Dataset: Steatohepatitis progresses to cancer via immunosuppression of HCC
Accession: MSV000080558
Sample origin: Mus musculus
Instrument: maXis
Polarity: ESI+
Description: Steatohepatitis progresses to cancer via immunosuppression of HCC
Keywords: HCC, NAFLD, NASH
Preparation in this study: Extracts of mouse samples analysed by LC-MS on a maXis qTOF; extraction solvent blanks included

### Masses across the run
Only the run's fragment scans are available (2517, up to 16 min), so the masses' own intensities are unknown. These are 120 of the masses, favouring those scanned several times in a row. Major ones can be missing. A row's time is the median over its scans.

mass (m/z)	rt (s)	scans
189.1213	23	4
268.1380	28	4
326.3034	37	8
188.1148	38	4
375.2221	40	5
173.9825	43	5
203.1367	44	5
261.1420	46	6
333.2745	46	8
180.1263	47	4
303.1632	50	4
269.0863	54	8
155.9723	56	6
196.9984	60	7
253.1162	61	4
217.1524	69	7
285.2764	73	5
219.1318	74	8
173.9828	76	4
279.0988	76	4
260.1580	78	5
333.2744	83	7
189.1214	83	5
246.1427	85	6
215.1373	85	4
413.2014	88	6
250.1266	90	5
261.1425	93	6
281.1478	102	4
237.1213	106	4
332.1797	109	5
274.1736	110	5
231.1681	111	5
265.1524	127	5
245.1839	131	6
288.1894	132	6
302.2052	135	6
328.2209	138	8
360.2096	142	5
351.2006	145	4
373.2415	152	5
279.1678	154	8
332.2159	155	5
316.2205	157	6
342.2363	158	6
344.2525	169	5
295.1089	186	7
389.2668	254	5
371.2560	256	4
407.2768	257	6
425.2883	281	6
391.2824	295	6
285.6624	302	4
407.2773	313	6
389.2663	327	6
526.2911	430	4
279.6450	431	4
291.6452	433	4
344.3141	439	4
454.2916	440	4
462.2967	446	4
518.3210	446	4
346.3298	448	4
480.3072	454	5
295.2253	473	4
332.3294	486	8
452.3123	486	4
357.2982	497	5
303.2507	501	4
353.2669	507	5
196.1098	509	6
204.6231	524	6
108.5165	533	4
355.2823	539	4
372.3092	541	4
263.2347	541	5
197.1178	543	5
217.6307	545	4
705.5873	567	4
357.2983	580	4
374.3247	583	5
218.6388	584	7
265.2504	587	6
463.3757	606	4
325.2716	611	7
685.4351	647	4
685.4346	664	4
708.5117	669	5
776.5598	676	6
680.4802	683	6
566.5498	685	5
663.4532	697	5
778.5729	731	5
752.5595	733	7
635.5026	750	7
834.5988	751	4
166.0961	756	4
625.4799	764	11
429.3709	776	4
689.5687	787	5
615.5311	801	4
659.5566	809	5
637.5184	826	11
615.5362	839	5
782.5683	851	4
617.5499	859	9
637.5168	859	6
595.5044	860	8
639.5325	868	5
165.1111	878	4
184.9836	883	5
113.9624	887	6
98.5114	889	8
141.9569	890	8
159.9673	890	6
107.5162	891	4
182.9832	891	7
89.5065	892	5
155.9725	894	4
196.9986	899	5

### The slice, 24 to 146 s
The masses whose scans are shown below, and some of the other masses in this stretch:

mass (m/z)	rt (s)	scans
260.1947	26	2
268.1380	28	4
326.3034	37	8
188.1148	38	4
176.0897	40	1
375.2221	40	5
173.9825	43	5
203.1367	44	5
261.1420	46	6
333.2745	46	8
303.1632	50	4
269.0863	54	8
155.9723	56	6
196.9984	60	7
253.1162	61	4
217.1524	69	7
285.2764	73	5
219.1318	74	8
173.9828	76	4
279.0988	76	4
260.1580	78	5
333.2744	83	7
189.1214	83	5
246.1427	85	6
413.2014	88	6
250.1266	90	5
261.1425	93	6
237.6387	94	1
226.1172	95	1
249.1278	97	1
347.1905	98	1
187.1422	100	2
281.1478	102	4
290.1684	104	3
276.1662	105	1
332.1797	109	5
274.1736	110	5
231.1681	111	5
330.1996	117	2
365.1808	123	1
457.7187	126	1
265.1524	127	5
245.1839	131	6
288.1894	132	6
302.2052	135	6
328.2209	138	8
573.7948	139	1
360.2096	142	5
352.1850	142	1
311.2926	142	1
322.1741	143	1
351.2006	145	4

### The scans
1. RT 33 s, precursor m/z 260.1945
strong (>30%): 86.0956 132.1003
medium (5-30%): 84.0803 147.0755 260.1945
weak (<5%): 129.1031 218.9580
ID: Fragment formulas: 147.0755 C5H11N2O3+, 132.1003 C6H14NO2+, 86.0956 C5H12N+, 84.0803 C5H10N+. Ion C12H26N3O3+, likely [M+H]+ of C12H25N3O3; structure open. Confidence 0.97. Class: Carboxylic acids and derivatives.

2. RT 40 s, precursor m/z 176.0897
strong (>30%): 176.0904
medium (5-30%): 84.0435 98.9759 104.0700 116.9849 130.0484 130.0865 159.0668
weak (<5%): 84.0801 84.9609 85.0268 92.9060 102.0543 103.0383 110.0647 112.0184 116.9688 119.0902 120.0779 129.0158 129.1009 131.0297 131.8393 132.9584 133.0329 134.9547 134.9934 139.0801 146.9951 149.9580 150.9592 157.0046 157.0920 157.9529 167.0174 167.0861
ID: Fragment formulas: 130.0865 C6H12NO2+, 130.0484 C5H8NO3+. Ion C7H14NO4+, likely [M+H]+ of C7H13NO4; structure open. Confidence 0.90. Class: Carboxylic acids and derivatives.
Candidates for C7H13NO4 [M+H]+, with the chance of each:
39% Poly(gamma-ethyl L-glutamate), CCOC(=O)CCC(N)C(=O)O
61% other

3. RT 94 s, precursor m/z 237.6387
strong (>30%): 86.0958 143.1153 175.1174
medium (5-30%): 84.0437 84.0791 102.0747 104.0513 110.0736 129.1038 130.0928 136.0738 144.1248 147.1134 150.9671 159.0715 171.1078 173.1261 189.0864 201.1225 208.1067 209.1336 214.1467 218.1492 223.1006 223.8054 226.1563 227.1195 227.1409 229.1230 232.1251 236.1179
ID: Unassigned.

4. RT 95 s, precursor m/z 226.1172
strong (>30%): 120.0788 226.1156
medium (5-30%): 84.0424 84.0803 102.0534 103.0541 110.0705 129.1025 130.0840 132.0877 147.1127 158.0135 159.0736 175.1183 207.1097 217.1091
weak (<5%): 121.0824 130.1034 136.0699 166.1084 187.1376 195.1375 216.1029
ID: Level 4: C10H15N3O3 | [M+H]+.

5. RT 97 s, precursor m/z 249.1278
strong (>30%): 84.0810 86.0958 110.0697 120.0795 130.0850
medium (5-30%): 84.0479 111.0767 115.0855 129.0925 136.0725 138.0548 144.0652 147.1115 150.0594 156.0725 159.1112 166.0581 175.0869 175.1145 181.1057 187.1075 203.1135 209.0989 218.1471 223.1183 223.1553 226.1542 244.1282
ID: By mass alone: 115.0855 C5H11N2O+, 86.0958 C5H12N+, 84.0810 C5H10N+. Often a marker: 86.0958 (leucine or isoleucine immonium), 84.0810 (lysine or pipecolate immonium); isomers are possible.

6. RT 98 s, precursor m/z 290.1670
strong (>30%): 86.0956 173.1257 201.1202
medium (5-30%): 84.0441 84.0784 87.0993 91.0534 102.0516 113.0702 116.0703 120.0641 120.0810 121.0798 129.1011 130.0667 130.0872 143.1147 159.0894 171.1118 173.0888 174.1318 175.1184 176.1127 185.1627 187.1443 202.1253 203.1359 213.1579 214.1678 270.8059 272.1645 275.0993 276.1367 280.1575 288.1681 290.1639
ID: Assigned ions: 173.1257 C8H17N2O2+, 86.0956 C5H12N+. Ion C12H24N3O5+, likely [M+H]+ of C12H23N3O5; structure open. Confidence 0.96.

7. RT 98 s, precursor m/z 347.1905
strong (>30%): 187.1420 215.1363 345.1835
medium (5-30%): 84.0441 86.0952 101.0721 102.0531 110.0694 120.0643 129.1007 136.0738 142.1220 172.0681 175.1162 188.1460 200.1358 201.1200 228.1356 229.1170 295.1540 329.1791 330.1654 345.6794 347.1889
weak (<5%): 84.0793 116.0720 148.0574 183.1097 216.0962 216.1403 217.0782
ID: Fragments: 215.1363 C10H19N2O3+, 187.1420 C9H19N2O2+, 129.1007 C6H13N2O+, 86.0952 C5H12N+. Ion C14H27N4O6+, likely [M+H]+ of C14H26N4O6; structure open. Confidence 0.98. Class: Polypeptides.

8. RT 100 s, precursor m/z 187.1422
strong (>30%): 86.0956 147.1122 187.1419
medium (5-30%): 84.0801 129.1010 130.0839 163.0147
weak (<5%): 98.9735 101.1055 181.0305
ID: Assigned ions: 147.1122 C6H15N2O2+, 86.0956 C5H12N+. The ion is C9H19N2O2+. May be an in-source fragment. Confidence 0.97.

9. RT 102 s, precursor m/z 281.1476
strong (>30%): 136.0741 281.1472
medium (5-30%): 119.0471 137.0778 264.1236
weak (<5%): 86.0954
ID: Fragments: 136.0741 C8H10NO+, 119.0471 C8H7O+, 86.0954 C5H12N+. Ion C14H21N2O4+, likely [M+H]+ of C14H20N2O4; structure open. Confidence 0.95. Class: Carboxylic acids and derivatives.
Candidates for C14H20N2O4 [M+H]+, with the chance of each:
11% CCCC(N)C(=O)NC(Cc1ccc(O)cc1)C(=O)O
5% Tyrosyl-Valine, CC(C)C(NC(=O)C(N)Cc1ccc(O)cc1)C(=O)O
3% CCC(CN)C(=O)NC(Cc1ccc(O)cc1)C(=O)O
81% other

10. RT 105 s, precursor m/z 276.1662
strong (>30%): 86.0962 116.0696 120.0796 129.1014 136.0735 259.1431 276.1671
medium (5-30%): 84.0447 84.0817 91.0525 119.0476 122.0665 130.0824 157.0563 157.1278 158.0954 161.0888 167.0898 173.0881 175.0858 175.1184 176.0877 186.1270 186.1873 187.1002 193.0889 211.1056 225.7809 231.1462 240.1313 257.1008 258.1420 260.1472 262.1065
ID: Peaks explained: 259.1431 C15H19N2O2+, 136.0735 C8H10NO+, 116.0696 C5H10NO2+. The ion is C15H22N3O2+. Confidence 0.99.
Candidates for C15H21N3O2 [M+H]+, with the chance of each:
22% 3-(4-aminobutyl)-6-benzylpiperazine-2,5-dione, NCCCCC1NC(=O)C(Cc2ccccc2)NC1=O
6% CC(C)C1(C)N=C(C(N)Cc2ccc(O)cc2)NC1=O
72% other

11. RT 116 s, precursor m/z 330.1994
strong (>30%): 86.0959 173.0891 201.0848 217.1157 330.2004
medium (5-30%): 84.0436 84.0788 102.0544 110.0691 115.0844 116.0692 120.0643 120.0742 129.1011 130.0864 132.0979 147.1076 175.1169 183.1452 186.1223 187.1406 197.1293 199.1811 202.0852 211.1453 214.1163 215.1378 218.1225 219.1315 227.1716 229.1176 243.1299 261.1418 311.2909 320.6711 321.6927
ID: Assigned ions: 217.1157 C9H17N2O4+, 201.0848 C8H13N2O4+. Ion C15H28N3O5+, likely [M+H]+ of C15H27N3O5; structure open. Confidence 0.94.
Candidates for C15H27N3O5 [M+H]+, with the chance of each:
19% Ile-Pro-Thr, CCC(C)C(N)C(=O)N1CCCC1C(=O)NC(C(=O)O)C(C)O
6% Leu-Pro-Thr, CC(C)CC(N)C(=O)N1CCCC1C(=O)NC(C(=O)O)C(C)O
3% Ile-Thr-Pro, CCC(C)C(N)C(=O)NC(C(=O)N1CCCC1C(=O)O)C(C)O
72% other

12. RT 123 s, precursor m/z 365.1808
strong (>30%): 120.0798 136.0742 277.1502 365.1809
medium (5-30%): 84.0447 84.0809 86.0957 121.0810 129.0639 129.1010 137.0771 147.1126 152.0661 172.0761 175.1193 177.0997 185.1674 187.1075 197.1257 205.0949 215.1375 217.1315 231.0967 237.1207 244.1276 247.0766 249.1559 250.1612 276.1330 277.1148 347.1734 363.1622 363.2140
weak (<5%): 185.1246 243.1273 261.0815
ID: The ion is C17H25N4O5+. Another ion of the same compound would help confirm this. Confidence 0.91.

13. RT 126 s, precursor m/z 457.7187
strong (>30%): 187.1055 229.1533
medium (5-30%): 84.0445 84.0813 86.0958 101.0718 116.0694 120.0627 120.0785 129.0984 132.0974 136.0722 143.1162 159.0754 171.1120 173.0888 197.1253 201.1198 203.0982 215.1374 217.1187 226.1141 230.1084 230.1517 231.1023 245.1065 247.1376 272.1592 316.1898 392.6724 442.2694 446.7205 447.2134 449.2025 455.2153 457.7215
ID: By mass alone: 116.0694 C5H10NO2+, 86.0958 C5H12N+, 84.0813 C5H10N+, 84.0445 C4H6NO+. Often a marker: 86.0958 (leucine or isoleucine immonium); isomers are possible.

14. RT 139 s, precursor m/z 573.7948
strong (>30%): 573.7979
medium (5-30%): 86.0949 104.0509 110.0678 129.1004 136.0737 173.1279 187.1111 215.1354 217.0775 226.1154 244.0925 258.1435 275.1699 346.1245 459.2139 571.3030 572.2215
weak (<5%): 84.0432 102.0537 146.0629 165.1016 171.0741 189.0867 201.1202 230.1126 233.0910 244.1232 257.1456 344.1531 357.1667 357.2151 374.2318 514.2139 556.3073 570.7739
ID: By mass alone: 102.0537 C4H8NO2+, 86.0949 C5H12N+. Often a marker: 86.0949 (leucine or isoleucine immonium); isomers are possible.

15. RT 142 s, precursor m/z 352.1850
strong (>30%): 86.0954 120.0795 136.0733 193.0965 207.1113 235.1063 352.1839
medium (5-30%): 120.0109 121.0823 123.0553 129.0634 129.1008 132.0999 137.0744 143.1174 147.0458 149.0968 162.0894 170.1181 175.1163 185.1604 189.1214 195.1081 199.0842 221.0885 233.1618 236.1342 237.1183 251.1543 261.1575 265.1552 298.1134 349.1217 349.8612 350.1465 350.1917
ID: Ion C17H26N3O5+, likely [M+H]+ of C17H25N3O5; structure open. Confidence 0.78.

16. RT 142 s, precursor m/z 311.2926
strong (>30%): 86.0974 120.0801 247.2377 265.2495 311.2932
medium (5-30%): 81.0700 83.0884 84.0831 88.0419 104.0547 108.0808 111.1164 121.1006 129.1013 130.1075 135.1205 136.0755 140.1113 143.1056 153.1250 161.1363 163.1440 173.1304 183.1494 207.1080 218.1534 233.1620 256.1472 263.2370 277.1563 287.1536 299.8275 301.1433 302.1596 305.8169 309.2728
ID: Losses from the precursor: C2H6O to 265.2495. By mass alone: 111.1164 C8H15+, 108.0808 C7H10N+, 86.0974 C5H12N+, 81.0700 C6H9+. Often a marker: 86.0974 (leucine or isoleucine immonium); isomers are possible.

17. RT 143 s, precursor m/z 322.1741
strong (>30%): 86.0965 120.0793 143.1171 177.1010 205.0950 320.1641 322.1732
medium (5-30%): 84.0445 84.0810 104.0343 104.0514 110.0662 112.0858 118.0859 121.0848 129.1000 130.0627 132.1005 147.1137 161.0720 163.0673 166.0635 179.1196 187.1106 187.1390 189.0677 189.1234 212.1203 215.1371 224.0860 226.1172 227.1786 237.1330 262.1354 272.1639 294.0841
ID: Peaks explained: 205.0950 C11H13N2O2+, 177.1010 C10H13N2O+, 143.1171 C7H15N2O+, 120.0793 C8H10N+, 86.0965 C5H12N+, 84.0445 C4H6NO+. [M+H]+ of C16H23N3O4; a weak lead is Gly-Phe-Val, CC(C)C(NC(=O)C(Cc1ccccc1)NC(=O)CN)C(=O)O or something close to it. Confidence 0.51.

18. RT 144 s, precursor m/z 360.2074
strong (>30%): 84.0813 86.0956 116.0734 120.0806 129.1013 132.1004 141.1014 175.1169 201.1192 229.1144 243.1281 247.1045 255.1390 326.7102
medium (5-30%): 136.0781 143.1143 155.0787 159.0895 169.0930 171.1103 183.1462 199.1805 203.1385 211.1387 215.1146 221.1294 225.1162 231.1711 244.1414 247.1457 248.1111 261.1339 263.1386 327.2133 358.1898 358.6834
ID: Ion C16H30N3O6+, likely [M+H]+ of C16H29N3O6; structure open. A better scan would help confirm this. Confidence 0.80.

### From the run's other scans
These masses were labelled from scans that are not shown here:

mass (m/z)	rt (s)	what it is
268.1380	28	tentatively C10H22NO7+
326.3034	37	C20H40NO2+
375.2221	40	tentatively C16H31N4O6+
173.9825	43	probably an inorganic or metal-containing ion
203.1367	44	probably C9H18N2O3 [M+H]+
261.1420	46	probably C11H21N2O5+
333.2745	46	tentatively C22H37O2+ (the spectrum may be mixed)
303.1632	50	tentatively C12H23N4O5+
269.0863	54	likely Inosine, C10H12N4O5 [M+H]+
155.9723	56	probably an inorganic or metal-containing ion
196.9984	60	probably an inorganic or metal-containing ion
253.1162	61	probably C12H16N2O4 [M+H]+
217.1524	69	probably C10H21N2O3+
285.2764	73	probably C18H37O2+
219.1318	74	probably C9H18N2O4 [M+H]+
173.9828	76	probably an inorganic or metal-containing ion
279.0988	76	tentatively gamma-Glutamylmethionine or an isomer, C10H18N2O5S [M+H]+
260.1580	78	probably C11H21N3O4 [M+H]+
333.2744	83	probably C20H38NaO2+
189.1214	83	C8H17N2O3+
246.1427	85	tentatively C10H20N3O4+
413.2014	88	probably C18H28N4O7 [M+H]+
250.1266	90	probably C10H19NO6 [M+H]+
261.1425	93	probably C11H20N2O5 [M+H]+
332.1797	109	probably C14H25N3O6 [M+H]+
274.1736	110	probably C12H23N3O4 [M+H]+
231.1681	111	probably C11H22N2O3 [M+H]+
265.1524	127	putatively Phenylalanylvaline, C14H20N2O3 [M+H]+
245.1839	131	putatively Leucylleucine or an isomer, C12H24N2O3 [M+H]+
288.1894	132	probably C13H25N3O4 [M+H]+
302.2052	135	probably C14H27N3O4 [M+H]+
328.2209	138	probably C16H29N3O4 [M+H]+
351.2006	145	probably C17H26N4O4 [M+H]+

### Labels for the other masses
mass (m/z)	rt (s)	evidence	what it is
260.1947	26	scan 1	probably C12H25N3O3 [M+H]+
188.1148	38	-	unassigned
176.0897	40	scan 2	probably C7H13NO4 [M+H]+
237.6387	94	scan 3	unassigned
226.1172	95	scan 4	probably C10H15N3O3 [M+H]+
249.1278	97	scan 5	unassigned
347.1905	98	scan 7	probably C14H26N4O6 [M+H]+
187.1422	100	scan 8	C9H19N2O2+
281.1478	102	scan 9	probably C14H20N2O4 [M+H]+
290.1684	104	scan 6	probably C12H23N3O5 [M+H]+
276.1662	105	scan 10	C15H22N3O2+
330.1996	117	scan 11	probably C15H27N3O5 [M+H]+
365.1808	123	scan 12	probably C17H25N4O5+
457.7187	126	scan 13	unassigned
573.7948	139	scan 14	unassigned
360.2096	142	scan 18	probably C16H29N3O6 [M+H]+
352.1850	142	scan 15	probably C17H25N3O5 [M+H]+
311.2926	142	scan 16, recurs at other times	unassigned (perhaps background, or a peak's tail)
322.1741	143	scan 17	tentatively Gly-Phe-Val or an isomer, C16H23N3O4 [M+H]+